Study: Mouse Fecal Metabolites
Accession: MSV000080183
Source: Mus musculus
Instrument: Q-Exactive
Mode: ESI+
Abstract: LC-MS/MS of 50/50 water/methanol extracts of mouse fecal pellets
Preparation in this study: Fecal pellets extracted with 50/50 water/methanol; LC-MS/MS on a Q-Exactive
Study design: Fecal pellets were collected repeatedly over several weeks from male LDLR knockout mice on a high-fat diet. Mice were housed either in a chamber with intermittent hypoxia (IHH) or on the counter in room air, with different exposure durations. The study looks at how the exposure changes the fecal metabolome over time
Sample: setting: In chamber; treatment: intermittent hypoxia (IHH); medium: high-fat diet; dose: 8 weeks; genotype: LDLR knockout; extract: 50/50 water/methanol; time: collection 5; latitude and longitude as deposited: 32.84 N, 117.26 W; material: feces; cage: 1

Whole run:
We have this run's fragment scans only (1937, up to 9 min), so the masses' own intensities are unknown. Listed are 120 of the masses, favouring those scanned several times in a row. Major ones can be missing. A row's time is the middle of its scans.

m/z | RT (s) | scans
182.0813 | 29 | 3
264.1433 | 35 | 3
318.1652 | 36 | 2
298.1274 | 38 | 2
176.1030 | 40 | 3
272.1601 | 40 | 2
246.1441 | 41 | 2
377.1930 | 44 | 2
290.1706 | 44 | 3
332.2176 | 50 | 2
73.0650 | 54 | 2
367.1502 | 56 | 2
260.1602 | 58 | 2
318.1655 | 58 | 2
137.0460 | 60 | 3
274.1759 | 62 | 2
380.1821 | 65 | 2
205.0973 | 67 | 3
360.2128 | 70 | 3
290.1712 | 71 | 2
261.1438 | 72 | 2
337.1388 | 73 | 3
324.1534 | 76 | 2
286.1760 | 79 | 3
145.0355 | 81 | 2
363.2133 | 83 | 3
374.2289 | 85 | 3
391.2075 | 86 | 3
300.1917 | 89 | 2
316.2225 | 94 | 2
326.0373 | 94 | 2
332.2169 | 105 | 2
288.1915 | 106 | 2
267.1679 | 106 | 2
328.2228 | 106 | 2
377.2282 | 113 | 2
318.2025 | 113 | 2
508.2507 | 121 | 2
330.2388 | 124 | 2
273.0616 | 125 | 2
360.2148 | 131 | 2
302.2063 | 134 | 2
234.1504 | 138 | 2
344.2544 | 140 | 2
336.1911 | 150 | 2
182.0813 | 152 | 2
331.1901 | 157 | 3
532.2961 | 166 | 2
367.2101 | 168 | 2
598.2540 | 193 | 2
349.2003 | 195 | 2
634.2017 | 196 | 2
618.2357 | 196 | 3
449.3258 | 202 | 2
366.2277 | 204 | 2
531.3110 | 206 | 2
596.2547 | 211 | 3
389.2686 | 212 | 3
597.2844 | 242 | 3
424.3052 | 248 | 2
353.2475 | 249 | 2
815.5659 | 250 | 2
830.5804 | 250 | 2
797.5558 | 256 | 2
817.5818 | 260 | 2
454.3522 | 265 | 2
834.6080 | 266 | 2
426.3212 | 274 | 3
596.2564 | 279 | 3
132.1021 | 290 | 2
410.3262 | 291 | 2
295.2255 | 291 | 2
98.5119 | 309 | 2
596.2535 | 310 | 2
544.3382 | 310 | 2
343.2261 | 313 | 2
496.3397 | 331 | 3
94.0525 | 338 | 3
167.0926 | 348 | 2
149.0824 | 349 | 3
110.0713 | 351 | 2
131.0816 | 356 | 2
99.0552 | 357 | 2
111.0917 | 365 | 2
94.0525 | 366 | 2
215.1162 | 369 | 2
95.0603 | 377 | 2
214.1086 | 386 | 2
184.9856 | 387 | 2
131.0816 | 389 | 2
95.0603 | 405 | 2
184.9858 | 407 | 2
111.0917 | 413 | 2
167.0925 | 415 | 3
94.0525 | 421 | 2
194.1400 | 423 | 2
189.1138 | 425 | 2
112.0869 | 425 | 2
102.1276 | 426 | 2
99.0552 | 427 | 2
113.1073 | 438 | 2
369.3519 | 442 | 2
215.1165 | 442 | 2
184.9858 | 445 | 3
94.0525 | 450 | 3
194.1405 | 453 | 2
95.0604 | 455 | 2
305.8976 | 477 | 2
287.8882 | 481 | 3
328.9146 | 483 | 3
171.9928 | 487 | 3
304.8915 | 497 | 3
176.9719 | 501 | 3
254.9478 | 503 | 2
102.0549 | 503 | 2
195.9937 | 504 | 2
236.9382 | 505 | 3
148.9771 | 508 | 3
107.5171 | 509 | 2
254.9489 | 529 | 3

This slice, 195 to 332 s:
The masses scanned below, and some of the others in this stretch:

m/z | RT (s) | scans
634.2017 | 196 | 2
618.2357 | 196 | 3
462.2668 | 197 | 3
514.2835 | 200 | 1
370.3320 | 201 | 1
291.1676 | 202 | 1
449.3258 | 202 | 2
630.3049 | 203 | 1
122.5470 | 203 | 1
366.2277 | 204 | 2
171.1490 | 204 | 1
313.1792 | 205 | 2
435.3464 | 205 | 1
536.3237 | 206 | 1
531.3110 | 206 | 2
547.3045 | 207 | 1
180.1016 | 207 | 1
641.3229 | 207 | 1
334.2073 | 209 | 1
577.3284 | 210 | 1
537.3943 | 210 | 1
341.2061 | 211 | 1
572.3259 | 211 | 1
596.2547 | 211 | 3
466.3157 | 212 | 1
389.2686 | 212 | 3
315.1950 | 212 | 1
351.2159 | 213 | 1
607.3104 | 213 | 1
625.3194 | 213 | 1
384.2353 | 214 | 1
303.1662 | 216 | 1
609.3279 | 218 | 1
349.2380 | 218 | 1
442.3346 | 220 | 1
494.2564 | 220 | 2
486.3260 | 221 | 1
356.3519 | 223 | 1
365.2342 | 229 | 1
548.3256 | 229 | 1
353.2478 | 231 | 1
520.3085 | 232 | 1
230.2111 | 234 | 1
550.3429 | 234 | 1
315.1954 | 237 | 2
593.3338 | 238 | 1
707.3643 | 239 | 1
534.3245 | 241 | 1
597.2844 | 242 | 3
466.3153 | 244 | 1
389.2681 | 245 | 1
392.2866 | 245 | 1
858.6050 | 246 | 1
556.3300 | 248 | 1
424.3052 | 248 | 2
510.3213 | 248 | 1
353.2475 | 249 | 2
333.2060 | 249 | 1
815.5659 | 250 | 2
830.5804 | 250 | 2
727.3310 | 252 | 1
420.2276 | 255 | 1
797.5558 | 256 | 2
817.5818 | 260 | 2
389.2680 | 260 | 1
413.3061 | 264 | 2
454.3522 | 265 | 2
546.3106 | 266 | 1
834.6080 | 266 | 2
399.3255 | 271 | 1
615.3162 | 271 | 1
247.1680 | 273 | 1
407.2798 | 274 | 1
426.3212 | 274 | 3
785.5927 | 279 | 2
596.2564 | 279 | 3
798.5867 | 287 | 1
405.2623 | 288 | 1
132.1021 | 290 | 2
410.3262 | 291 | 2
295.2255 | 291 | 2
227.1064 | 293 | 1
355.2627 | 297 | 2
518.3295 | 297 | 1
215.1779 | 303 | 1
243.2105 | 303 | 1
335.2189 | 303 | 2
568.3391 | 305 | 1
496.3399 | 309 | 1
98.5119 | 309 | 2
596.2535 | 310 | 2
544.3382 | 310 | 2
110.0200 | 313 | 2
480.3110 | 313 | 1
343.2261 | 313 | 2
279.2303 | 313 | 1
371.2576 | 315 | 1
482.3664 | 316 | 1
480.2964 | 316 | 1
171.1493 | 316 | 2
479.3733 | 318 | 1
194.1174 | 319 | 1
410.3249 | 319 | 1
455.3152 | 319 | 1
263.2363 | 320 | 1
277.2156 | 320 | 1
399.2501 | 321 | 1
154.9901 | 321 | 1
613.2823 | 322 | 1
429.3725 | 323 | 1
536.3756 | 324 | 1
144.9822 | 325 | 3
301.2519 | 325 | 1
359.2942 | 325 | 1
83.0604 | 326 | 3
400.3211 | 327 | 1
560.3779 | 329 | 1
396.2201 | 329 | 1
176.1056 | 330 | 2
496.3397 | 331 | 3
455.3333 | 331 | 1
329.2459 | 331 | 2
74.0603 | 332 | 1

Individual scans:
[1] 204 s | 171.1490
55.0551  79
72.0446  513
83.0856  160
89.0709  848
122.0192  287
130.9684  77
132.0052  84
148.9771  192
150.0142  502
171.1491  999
Tentatively 3-Cyclohexyl-1,1-dimethylurea, CN(C)C(=O)NC1CCCCC1 (C9H18N2O, [M+H]+). Estimated probability 0.62.
Ranked candidates for C9H18N2O [M+H]+:
- 3-Cyclohexyl-1,1-dimethylurea, CN(C)C(=O)NC1CCCCC1 0.62
- other 0.38
Annotated peaks:
- 171.1491 C9H19N2O+ precursor
- 89.0709 C3H9N2O+ (C6H10 lost)
- 83.0856 C6H11+ (C3H8N2O lost)
- 72.0446 C3H6NO+ (C6H13N lost)
- 55.0551 C4H7+

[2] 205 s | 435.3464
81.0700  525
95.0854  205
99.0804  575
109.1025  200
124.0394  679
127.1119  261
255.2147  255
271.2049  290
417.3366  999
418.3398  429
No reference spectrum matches. Formula: undetermined. Losses from the precursor: H2O to 417.3366. Low-mass fragments fit 109.1025 C8H13+, 95.0854 C7H11+, 81.0700 C6H9+.

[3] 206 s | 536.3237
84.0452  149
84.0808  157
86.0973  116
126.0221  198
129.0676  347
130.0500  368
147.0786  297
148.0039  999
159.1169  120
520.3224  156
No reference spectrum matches. Formula: undetermined. Low-mass fragments fit 159.1169 C12H15+, 130.0500 C5H8NO3+, 86.0973 C5H12N+, 84.0808 C5H10N+, 84.0452 C4H6NO+. Commonly read as 84.0808 (lysine or pipecolate immonium), though other structures fit.

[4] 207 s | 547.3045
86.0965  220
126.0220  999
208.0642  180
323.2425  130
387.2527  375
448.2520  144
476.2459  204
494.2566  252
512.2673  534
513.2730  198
Tentative composition C26H47N2O8S+. This ion alone may not settle the call. Estimated probability 0.65.
Annotated peaks:
- 512.2673 C26H42NO7S+ (H2O + NH3 lost)
- 494.2566 C26H40NO6S+ (2 H2O + NH3 lost)
- 476.2459 C26H38NO5S+
- 448.2520 C25H38NO4S+
- 387.2527 C24H35O4+
- 208.0642 C7H14NO4S+
- 126.0220 C2H8NO3S+
- 86.0965 C5H12N+

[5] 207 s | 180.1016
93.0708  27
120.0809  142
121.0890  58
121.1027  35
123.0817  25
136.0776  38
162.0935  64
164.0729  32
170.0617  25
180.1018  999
Ion C10H14NO2+, likely [M+H]+ of C10H13NO2; structure open. Estimated probability 0.84.
Annotated peaks:
- 180.1018 C10H14NO2+ precursor
- 123.0817 C8H11O+ (C2H3NO lost)
- 121.0890 C8H11N+•
- 120.0809 C8H10N+ (C2H4O2 lost)
- 93.0708 C7H9+ (C3H5NO2 lost)

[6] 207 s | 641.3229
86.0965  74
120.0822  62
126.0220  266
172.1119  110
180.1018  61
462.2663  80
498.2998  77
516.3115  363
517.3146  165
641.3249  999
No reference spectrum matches. Formula: undetermined. Low-mass fragments fit 172.1119 C12H14N+, 86.0965 C5H12N+. Commonly read as 86.0965 (leucine or isoleucine immonium), though other structures fit.

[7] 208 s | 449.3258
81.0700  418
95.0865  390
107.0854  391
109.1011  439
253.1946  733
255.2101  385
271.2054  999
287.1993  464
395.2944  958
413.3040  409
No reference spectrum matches. Formula: undetermined. Losses from the precursor: 2 H2O to 413.3040, 3 H2O to 395.2944. Low-mass fragments fit 109.1011 C8H13+, 107.0854 C8H11+, 95.0865 C7H11+, 81.0700 C6H9+.

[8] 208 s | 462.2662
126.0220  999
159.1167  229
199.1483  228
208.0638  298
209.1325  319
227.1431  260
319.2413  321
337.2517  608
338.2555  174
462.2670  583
Tentative composition C26H40NO4S+. Estimated probability 0.64.
Annotated peaks:
- 462.2670 C26H40NO4S+ precursor
- 337.2517 C24H33O+
- 319.2413 C24H31+
- 227.1431 C16H19O+
- 209.1325 C16H17+
- 208.0638 C7H14NO4S+
- 199.1483 C15H19+
- 159.1167 C12H15+
- 126.0220 C2H8NO3S+

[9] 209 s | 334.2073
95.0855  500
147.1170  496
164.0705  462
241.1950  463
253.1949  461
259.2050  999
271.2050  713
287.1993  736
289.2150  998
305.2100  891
Tentative composition C20H29O4+. The selected precursor is its M+1 isotope peak. Estimated probability 0.81.

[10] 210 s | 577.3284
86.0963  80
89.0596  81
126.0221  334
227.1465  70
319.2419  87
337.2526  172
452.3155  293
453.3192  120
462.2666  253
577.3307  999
Tentative composition C31H49N2O6S+. Estimated probability 0.76.
Annotated peaks:
- 577.3307 C31H49N2O6S+ precursor
- 452.3155 C29H42NO3+
- 227.1465 C13H23OS+
- 126.0221 C2H8NO3S+
- 86.0963 C5H12N+

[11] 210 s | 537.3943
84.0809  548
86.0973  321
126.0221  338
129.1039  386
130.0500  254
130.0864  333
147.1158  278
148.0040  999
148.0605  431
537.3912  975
Likely Lys-CA, CC(CCC(=O)NC(CCCCN)C(=O)O)C1CCC2C3C(O)CC4CC(O)CCC4(C)C3CC(O)C12C or a close isomer (C30H52N2O6, [M+H]+). Estimated probability 0.74. Class: Steroids and steroid derivatives.
Ranked candidates for C30H52N2O6 [M+H]+:
- Lys-CA, CC(CCC(=O)NC(CCCCN)C(=O)O)C1CCC2C3C(O)CC4CC(O)CCC4(C)C3CC(O)C12C 0.28
- other 0.72
Annotated peaks:
- 537.3912 C30H53N2O6+ precursor
- 148.0605 C5H10NO4+
- 147.1158 C11H15+
- 130.0864 C6H12NO2+
- 130.0500 C5H8NO3+
- 86.0973 C5H12N+
- 84.0809 C5H10N+

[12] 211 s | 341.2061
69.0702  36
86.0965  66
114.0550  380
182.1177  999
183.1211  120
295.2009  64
Ion C17H29N2O5+, likely [M+H]+ of C17H28N2O5; structure open. Estimated probability 0.84. Class: Carboxylic acids and derivatives. A better scan would help confirm this.
Annotated peaks:
- 295.2009 C16H27N2O3+ (CH2O2 lost)
- 182.1177 C10H16NO2+
- 114.0550 C5H8NO2+
- 86.0965 C5H12N+

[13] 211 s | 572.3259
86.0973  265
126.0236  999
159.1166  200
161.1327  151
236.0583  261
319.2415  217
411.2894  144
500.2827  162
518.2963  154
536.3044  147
Ion C29H50NO8S+, likely [M+H]+ of C29H49NO8S; structure open. Estimated probability 0.75.
Annotated peaks:
- 536.3044 C29H46NO6S+ (2 H2O lost)
- 518.2963 C29H44NO5S+ (3 H2O lost)
- 500.2827 C29H42NO4S+
- 411.2894 C27H39O3+
- 236.0583 C8H14NO5S+
- 161.1327 C12H17+
- 159.1166 C12H15+
- 86.0973 C5H12N+

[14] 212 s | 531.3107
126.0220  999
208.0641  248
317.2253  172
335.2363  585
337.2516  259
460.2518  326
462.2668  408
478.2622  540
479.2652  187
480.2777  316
Tentative composition C26H47N2O7S+. Estimated probability 0.67.
Ranked candidates for C26H43NO7S [M+NH4]+:
- CC(CCC(=O)NCCS(=O)(=O)O)C1CCC2C3C(=O)C(O)C4CC(O)CCC4(C)C3CCC12C (in silico) 0.14
- other 0.86
Annotated peaks:
- 478.2622 C26H40NO5S+ (2 H2O + NH3 lost)
- 460.2518 C26H38NO4S+
- 208.0641 C7H14NO4S+
- 126.0220 C2H8NO3S+

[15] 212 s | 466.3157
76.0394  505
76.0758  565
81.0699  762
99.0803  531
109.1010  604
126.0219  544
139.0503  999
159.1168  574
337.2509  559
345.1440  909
The ion is C26H44NO6+. A better scan would help confirm this.

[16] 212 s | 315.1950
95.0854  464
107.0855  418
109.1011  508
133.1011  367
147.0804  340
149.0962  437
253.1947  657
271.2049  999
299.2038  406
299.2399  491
Tentative composition C20H27O3+. Estimated probability 0.80.
Annotated peaks:
- 271.2049 C19H27O+ (CO2 lost)
- 253.1947 C19H25+ (CH2O3 lost)
- 149.0962 C10H13O+
- 147.0804 C10H11O+
- 133.1011 C10H13+
- 109.1011 C8H13+
- 107.0855 C8H11+
- 95.0854 C7H11+

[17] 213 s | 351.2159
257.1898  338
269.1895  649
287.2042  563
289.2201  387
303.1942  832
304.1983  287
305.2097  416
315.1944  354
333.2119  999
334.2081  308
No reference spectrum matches. Formula: undetermined. Losses from the precursor: 2 H2O to 315.1944, CH2O2 to 305.2097.

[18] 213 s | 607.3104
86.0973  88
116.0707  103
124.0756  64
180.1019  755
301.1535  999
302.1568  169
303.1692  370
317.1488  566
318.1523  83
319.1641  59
Ion C33H43N4O7+, likely [M+H]+ of C33H42N4O7; structure open. Estimated probability 0.75.
Annotated peaks:
- 319.1641 C17H23N2O4+
- 317.1488 C17H21N2O4+
- 303.1692 C17H23N2O3+
- 301.1535 C17H21N2O3+
- 180.1019 C10H14NO2+
- 124.0756 C7H10NO+
- 116.0707 C5H10NO2+
- 86.0973 C5H12N+

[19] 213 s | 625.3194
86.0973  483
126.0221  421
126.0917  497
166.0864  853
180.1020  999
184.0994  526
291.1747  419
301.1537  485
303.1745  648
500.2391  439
Ion C33H45N4O8+, likely [M+H]+ of C33H44N4O8; structure open. A better scan would help confirm this. Estimated probability 0.82.
Annotated peaks:
- 500.2391 C26H34N3O7+
- 303.1745 C22H23O+
- 301.1537 C17H21N2O3+
- 291.1747 C21H23O+
- 184.0994 C12H12N2+•
- 180.1020 C10H14NO2+
- 166.0864 C9H12NO2+
- 126.0917 C7H12NO+
- 86.0973 C5H12N+

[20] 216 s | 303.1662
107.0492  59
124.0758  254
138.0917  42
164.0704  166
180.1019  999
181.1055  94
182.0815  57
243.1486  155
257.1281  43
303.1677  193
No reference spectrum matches. Candidate ion formulas, none certain: C12H23N4O5+ 0.14.

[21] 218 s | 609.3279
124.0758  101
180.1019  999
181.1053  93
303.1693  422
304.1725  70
Tentative composition C33H45N4O7+. Estimated probability 0.87. Class: Tetrapyrroles and derivatives.
Annotated peaks:
- 303.1693 C17H23N2O3+
- 180.1019 C10H14NO2+
- 124.0758 C7H10NO+

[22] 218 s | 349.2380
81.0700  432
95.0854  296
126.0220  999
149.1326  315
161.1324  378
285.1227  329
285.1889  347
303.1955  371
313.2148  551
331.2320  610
Ion C21H33O4+, likely [M+H]+ of C21H32O4; structure open. Estimated probability 0.72.
Ranked candidates for C21H32O4 [M+H]+:
- Alfadolone, CC12CC(=O)C3C(CCC4CC(O)CCC43C)C1CCC2C(=O)CO 0.39
- CC(=O)C1(O)CCC2C3CCC4CC(O)CCC4(C)C3C(=O)CC21C 0.10
- other 0.51
Annotated peaks:
- 313.2148 C21H29O2+ (2 H2O lost)
- 303.1955 C19H27O3+ (C2H6O lost)
- 161.1324 C12H17+
- 149.1326 C11H17+
- 95.0854 C7H11+
- 81.0700 C6H9+

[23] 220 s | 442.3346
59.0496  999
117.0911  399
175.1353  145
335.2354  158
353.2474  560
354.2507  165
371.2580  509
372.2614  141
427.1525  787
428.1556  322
Tentative composition C21H48NO8+. A better scan would help confirm this.

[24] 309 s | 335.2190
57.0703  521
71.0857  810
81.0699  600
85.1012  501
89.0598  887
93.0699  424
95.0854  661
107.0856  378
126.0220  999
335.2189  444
The ion is C20H31O4+. A better scan would help confirm this. Estimated probability 0.94.
Ranked candidates for C20H30O4 [M+H]+:
- CC1(C(=O)O)CCCC2(C)C3CC4OC(C)(C)C4(O)C=C3CCC12 0.05
- CC(C)C1=CC23CCC4C(C)(C(=O)O)CCCC4(C)C2CC1OO3 0.03
- 9,13-Epidioxy-8(14)-abieten-18-oic acid, CC(C)C12C=C3CCC4C(C)(C(=O)O)CCCC4(C)C3(CC1)OO2 0.03
- other 0.89
Annotated peaks:
- 335.2189 C20H31O4+ precursor
- 107.0856 C8H11+
- 95.0854 C7H11+
- 93.0699 C7H9+
- 85.1012 C6H13+
- 81.0699 C6H9+
- 71.0857 C5H11+
- 57.0703 C4H9+

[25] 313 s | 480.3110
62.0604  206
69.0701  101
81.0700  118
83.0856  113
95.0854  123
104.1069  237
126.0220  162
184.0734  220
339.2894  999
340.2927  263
Tentative composition C23H47NO7P+. Estimated probability 0.76.
Annotated peaks:
- 339.2894 C21H39O3+
- 184.0734 C5H15NO4P+
- 104.1069 C5H14NO+
- 95.0854 C7H11+
- 83.0856 C6H11+
- 81.0700 C6H9+
- 69.0701 C5H9+
- 62.0604 C2H8NO+

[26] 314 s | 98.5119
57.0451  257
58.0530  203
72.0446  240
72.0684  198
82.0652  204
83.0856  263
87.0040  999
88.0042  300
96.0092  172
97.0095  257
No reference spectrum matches. Formula: undetermined.

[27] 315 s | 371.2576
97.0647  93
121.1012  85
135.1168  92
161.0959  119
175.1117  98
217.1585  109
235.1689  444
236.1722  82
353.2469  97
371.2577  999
[M+H]+ of C24H34O3, probably 3-oxochola-4,6-dien-24-oate, CC(CCC(=O)O)C1CCC2C3C=CC4=CC(=O)CCC4(C)C3CCC12C. Estimated probability 0.86.
Ranked candidates for C24H34O3 [M+H]+:
- 3-oxochola-4,6-dien-24-oate, CC(CCC(=O)O)C1CCC2C3C=CC4=CC(=O)CCC4(C)C3CCC12C 0.86
- C=CCC1CC2=CC(=O)CCC2(C)C2CCC3(C)C(CC(=O)O)CCC3C12 0.03
- other 0.11
Annotated peaks:
- 371.2577 C24H35O3+ precursor
- 353.2469 C24H33O2+ (H2O lost)
- 235.1689 C15H23O2+
- 217.1585 C15H21O+
- 175.1117 C12H15O+
- 161.0959 C11H13O+
- 135.1168 C10H15+
- 121.1012 C9H13+
- 97.0647 C6H9O+

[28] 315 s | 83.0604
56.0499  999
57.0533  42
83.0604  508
Ion C4H7N2+, likely [M+H]+ of C4H6N2; structure open. Estimated probability 0.83.
Ranked candidates for C4H6N2 [M+H]+:
- Fomepizole, Cc1cn[nH]c1 0.29
- 4-methylimidazole, Cc1cnc[nH]1 0.08
- 1-Methylimidazole, Cn1ccnc1 0.08
- 2-Methylimidazole, Cc1ncc[nH]1 0.04
- other 0.51
Annotated peaks:
- 83.0604 C4H7N2+ precursor
- 56.0499 C3H6N+ (HCN lost)

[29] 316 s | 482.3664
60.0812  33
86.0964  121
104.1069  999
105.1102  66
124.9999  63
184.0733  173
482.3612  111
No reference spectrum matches. Formula: undetermined. Low-mass fragments fit 104.1069 C5H14NO+, 86.0964 C5H12N+. Commonly read as 104.1069 (choline), though other structures fit.

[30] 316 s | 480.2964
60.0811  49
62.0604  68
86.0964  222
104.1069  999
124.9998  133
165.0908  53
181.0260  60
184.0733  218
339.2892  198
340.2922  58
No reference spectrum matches. Formula: undetermined. Low-mass fragments fit 104.1069 C5H14NO+, 86.0964 C5H12N+, 62.0604 C2H8NO+. Commonly read as 104.1069 (choline), though other structures fit.

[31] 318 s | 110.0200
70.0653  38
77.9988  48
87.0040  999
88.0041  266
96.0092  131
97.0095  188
Likely inorganic or metal-containing ion. Estimated probability 0.91.

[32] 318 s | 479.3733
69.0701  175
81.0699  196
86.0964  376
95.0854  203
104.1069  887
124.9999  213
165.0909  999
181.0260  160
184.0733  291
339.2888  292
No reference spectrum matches. Formula: undetermined. Low-mass fragments fit 104.1069 C5H14NO+, 95.0854 C7H11+, 86.0964 C5H12N+, 81.0699 C6H9+, 69.0701 C5H9+. Commonly read as 104.1069 (choline), though other structures fit.

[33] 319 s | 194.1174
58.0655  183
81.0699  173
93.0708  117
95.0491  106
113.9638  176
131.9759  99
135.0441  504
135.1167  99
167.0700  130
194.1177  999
Ion C11H16NO2+, likely [M+H]+ of C11H15NO2; structure open. Estimated probability 0.83.
Annotated peaks:
- 194.1177 C11H16NO2+ precursor
- 135.1167 C10H15+ (CHNO2 lost)
- 135.0441 C8H7O2+ (C3H9N lost)
- 95.0491 C6H7O+ (C5H9NO lost)
- 93.0708 C7H9+
- 81.0699 C6H9+
- 58.0655 C3H8N+

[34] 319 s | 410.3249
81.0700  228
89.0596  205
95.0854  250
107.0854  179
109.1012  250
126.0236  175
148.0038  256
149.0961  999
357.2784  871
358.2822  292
Ion C24H44NO4+, likely [M+NH4]+ of C24H40O4; structure open. Estimated probability 0.96.
Ranked candidates for C24H40O4 [M+NH4]+:
- Hyodeoxycholic acid, CC(CCC(=O)O)C1CCC2C3CC(O)C4CC(O)CCC4(C)C3CCC12C 0.08
- 1beta,3alpha-Dihydroxy-5beta-cholan-24-oic Acid, CC(CCC(=O)O)C1CCC2C3CCC4CC(O)CC(O)C4(C)C3CCC12C 0.07
- CC(CCC(=O)O)C1CCC2C3CCC4CC(O)CCC4(C)C3C(O)CC12C 0.06
- Avideoxycholic acid, CC(CCC(=O)O)C1C(O)CC2C3CCC4CC(O)CCC4(C)C3CCC21C 0.04
- Deoxycholic acid, CC(CCC(=O)O)C1CCC2C3CCC4CC(O)CCC4(C)C3CC(O)C12C 0.04
- other 0.71
Annotated peaks:
- 357.2784 C24H37O2+ (2 H2O + NH3 lost)
- 149.0961 C10H13O+
- 109.1012 C8H13+
- 107.0854 C8H11+
- 95.0854 C7H11+
- 81.0700 C6H9+

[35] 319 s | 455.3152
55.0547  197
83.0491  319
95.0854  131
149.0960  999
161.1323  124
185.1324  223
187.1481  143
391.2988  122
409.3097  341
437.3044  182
Ion C29H43O4+, likely [M+H]+ of C29H42O4; structure open. Estimated probability 0.84.
Annotated peaks:
- 437.3044 C29H41O3+ (H2O lost)
- 409.3097 C28H41O2+ (CH2O2 lost)
- 391.2988 C28H39O+ (CH2O2 + H2O lost)
- 187.1481 C14H19+
- 185.1324 C14H17+
- 161.1323 C12H17+
- 149.0960 C10H13O+
- 95.0854 C7H11+
- 83.0491 C5H7O+
- 55.0547 C4H7+

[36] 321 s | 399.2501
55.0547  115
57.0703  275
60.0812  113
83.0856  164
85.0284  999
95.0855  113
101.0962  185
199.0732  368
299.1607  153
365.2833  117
[M+H]+ of C18H39O7P, probably Tri(butoxyethyl)phosphate, CCCCOCCOP(=O)(OCCOCCCC)OCCOCCCC. Estimated probability 0.89.
Ranked candidates for C18H39O7P [M+H]+:
- Tri(butoxyethyl)phosphate, CCCCOCCOP(=O)(OCCOCCCC)OCCOCCCC 0.89
- other 0.11
Annotated peaks:
- 299.1607 C12H28O6P+
- 199.0732 C6H16O5P+
- 101.0962 C6H13O+
- 95.0855 C7H11+
- 85.0284 C4H5O2+
- 83.0856 C6H11+
- 57.0703 C4H9+
- 55.0547 C4H7+

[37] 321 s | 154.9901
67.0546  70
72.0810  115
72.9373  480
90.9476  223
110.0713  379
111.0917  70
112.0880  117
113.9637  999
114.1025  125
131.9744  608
Likely iron adduct ion: FeC4H7N2O+. Estimated probability 0.95.

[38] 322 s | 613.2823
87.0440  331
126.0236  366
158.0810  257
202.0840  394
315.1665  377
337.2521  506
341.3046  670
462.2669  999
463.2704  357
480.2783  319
Tentatively 3-Sulfocholyltaurine, CC(CCC(=O)NCCS(=O)(=O)O)C1CCC2C3C(O)CC4CC(OS(=O)(=O)O)CCC4(C)C3CC(O)C12C or a related isomer (C26H45NO10S2, [M+NH4]+). Estimated probability 0.52.
Ranked candidates for C26H45NO10S2 [M+NH4]+:
- 3-Sulfocholyltaurine, CC(CCC(=O)NCCS(=O)(=O)O)C1CCC2C3C(O)CC4CC(OS(=O)(=O)O)CCC4(C)C3CC(O)C12C 0.13
- CC(CCC(=O)NCCS(=O)(=O)O)C1CCC2C3C(OS(=O)(=O)O)CC4CC(O)CCC4(C)C3CC(O)C12C 0.07
- CC(CCC(=O)NCCS(=O)(=O)O)C1CCC2C3C(O)CC4CC(O)CCC4(C)C3CC(OS(=O)(=O)O)C12C (in silico) 0.03
- other 0.77
Annotated peaks:
- 341.3046 C21H41O3+
- 315.1665 C12H27O9+
- 158.0810 C7H12NO3+
- 126.0236 C5H6N2S+•
- 87.0440 C4H7O2+

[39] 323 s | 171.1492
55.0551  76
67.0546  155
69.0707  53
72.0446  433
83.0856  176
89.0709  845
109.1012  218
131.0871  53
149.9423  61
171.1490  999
Tentatively 3-Cyclohexyl-1,1-dimethylurea, CN(C)C(=O)NC1CCCCC1 (C9H18N2O, [M+H]+). Estimated probability 0.62.
Ranked candidates for C9H18N2O [M+H]+:
- 3-Cyclohexyl-1,1-dimethylurea, CN(C)C(=O)NC1CCCCC1 0.62
- other 0.38
Annotated peaks:
- 171.1490 C9H19N2O+ precursor
- 109.1012 C8H13+ (CH6N2O lost)
- 89.0709 C3H9N2O+ (C6H10 lost)
- 83.0856 C6H11+ (C3H8N2O lost)
- 72.0446 C3H6NO+ (C6H13N lost)
- 69.0707 C5H9+
- 67.0546 C5H7+
- 55.0551 C4H7+

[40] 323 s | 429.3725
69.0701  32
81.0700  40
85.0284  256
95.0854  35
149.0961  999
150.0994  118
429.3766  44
Ion C29H49O2+, likely [M+H]+ of C29H48O2; structure open. Estimated probability 0.71. Class: Prenol lipids.
Ranked candidates for C29H48O2 [M+H]+:
- CC(=CCCC(C)CCCC1(C)CCc2c(C)c(O)c(C)c(C)c2O1)CCCC(C)C 0.10
- Cc1cc(C)c2c(c1C)OC(C)(CCCC(C)CCCC(C)CCCC1(C)CO1)CC2 (in silico) 0.03
- other 0.87
Annotated peaks:
- 429.3766 C29H49O2+ precursor
- 149.0961 C10H13O+
- 85.0284 C4H5O2+

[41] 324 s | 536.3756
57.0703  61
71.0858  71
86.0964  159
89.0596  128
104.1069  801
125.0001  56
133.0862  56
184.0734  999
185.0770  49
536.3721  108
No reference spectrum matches. Candidate ion formulas, none certain: C34H50NO4+ 0.48. Low-mass fragments fit 104.1069 C5H14NO+, 89.0596 C4H9O2+, 86.0964 C5H12N+, 71.0858 C5H11+, 57.0703 C4H9+. Commonly read as 104.1069 (choline), though other structures fit.

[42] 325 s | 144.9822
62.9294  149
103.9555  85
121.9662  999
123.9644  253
Likely inorganic or metal-containing ion. Estimated probability 0.80.

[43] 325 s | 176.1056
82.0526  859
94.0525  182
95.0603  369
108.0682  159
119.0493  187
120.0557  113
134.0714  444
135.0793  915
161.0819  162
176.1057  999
Tentative composition C11H14NO+. A better scan would help confirm this.

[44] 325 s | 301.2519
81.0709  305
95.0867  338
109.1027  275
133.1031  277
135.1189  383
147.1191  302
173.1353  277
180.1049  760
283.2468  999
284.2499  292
The ion is C21H33O+. A better scan would help confirm this. Some main peaks are unassigned, so the spectrum may be mixed.

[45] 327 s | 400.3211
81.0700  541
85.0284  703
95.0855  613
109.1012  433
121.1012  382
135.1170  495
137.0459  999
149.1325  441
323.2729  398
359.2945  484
Tentative composition C26H42NO2+. Estimated probability 0.58.
Annotated peaks:
- 359.2945 C24H39O2+ (C2H3N lost)
- 323.2729 C24H35+ (C2H7NO2 lost)
- 149.1325 C11H17+
- 137.0459 C7H7NO2+•
- 135.1170 C10H15+
- 121.1012 C9H13+
- 109.1012 C8H13+
- 95.0855 C7H11+
- 85.0284 C4H5O2+
- 81.0700 C6H9+

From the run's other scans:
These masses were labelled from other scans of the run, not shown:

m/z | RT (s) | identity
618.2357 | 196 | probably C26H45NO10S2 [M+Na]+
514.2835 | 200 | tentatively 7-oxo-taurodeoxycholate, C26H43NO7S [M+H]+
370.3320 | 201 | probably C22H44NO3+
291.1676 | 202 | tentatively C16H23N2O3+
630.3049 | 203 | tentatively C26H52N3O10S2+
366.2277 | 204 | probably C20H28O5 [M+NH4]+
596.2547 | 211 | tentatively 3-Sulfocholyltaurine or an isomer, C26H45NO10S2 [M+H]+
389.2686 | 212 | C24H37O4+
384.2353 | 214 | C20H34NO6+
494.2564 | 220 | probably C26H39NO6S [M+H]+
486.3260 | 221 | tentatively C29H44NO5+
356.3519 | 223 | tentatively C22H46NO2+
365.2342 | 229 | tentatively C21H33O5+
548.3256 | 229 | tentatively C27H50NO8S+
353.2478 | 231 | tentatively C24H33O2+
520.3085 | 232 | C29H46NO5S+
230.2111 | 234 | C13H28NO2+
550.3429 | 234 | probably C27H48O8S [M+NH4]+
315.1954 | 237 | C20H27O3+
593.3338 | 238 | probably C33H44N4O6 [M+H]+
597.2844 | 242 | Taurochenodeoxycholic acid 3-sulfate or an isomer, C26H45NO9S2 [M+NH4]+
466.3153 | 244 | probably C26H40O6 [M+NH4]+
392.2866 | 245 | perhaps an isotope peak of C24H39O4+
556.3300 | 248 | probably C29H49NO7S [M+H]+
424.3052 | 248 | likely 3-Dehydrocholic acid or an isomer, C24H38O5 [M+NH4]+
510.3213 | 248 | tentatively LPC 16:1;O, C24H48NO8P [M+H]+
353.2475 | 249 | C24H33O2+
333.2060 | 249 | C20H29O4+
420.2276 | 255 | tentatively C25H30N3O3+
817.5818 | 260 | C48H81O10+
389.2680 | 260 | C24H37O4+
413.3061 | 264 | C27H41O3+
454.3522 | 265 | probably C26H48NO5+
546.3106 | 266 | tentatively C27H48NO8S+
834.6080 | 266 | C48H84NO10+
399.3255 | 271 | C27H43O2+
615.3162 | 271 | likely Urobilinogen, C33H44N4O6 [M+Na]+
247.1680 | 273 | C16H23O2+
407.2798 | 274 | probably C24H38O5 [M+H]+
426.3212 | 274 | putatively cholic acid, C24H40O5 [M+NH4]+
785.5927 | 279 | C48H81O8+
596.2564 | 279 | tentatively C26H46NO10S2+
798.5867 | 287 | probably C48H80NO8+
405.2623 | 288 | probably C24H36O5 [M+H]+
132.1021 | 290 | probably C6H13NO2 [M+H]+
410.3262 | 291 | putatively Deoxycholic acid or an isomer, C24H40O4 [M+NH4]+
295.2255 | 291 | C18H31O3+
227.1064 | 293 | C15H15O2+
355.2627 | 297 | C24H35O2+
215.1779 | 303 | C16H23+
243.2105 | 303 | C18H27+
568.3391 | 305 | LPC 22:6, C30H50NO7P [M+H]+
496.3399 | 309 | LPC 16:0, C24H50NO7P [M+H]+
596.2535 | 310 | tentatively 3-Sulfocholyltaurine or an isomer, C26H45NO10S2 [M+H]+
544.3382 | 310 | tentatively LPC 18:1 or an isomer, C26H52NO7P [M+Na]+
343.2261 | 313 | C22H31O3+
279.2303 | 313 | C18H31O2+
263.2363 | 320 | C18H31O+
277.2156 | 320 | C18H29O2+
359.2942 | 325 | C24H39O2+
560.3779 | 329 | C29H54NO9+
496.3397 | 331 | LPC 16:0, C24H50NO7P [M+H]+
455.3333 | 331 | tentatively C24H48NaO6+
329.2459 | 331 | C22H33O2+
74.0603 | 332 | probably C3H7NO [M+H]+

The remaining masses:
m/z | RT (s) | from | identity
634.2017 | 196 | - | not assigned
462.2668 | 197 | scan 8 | tentatively C26H40NO4S+
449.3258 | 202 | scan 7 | not assigned
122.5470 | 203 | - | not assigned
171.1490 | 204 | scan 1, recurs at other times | tentatively 3-Cyclohexyl-1,1-dimethylurea, C9H18N2O [M+H]+ (perhaps background, or a peak's tail)
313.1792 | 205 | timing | probably [M+H-2H2O]+ of the molecule that gives 366.2277 (C20H28O5)
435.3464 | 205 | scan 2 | not assigned
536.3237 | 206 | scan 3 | not assigned
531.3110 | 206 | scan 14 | tentatively C26H47N2O7S+
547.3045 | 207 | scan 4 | tentatively C26H47N2O8S+
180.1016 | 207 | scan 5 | probably C10H13NO2 [M+H]+
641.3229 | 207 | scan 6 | not assigned
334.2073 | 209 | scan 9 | perhaps an isotope peak of C20H29O4+
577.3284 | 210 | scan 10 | tentatively C31H49N2O6S+
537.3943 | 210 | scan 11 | likely Lys-CA or an isomer, C30H52N2O6 [M+H]+
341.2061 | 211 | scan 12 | probably C17H28N2O5 [M+H]+
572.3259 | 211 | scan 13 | probably C29H49NO8S [M+H]+
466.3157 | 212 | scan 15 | probably C26H44NO6+
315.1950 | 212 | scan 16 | tentatively C20H27O3+
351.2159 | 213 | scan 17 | not assigned
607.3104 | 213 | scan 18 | probably C33H42N4O7 [M+H]+
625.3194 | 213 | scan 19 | probably C33H44N4O8 [M+H]+
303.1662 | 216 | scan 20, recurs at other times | not assigned (perhaps background, or a peak's tail)
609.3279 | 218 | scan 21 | tentatively C33H45N4O7+
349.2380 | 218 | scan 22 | probably C21H32O4 [M+H]+
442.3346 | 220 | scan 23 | tentatively C21H48NO8+
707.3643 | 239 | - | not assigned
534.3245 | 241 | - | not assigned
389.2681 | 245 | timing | probably [M+H-H2O]+ of the molecule that gives 424.3052 (likely 3-Dehydrocholic acid or an isomer)
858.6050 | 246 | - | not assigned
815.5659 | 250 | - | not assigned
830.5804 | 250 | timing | probably [2M+NH4]+ of the molecule that gives 424.3052 (likely 3-Dehydrocholic acid or an isomer)
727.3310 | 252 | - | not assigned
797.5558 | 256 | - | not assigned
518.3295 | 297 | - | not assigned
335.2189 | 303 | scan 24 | probably C20H31O4+
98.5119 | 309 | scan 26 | not assigned
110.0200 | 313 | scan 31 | probably an inorganic or metal-containing ion
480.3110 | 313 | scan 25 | tentatively C23H47NO7P+
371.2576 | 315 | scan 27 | likely 3-oxochola-4,6-dien-24-oate, C24H34O3 [M+H]+
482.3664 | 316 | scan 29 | not assigned
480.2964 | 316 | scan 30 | not assigned
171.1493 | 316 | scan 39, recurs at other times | tentatively 3-Cyclohexyl-1,1-dimethylurea, C9H18N2O [M+H]+ (perhaps background, or a peak's tail)
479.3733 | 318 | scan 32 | not assigned
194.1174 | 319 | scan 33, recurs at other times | probably C11H15NO2 [M+H]+ (perhaps background, or a peak's tail)
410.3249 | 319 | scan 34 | probably C24H40O4 [M+NH4]+
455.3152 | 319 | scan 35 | probably C29H42O4 [M+H]+
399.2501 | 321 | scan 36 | likely Tri(butoxyethyl)phosphate, C18H39O7P [M+H]+, usually a lab contaminant
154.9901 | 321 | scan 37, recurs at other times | probably an iron adduct ion (perhaps background, or a peak's tail)
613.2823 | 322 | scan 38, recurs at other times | tentatively 3-Sulfocholyltaurine or an isomer, C26H45NO10S2 [M+NH4]+ (perhaps background, or a peak's tail)
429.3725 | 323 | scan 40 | probably C29H48O2 [M+H]+
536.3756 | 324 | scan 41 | not assigned
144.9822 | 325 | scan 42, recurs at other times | probably an inorganic or metal-containing ion (perhaps background, or a peak's tail)
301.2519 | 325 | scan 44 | probably C21H33O+ (the spectrum may be mixed)
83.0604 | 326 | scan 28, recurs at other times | probably C4H6N2 [M+H]+ (perhaps background, or a peak's tail)
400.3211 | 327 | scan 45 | tentatively C26H42NO2+
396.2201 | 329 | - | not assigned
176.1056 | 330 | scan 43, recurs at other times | tentatively C11H14NO+ (perhaps background, or a peak's tail)

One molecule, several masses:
- At 204 s, 2 masses probably come from one molecule, C20H28O5: 366.2277 [M+NH4]+ and 313.1792 [M+H-2H2O]+.
- At 248 s, 3 masses probably come from one molecule, likely 3-Dehydrocholic acid or an isomer (C24H38O5): 424.3052 [M+NH4]+, 389.2681 [M+H-H2O]+ and 830.5804 [2M+NH4]+.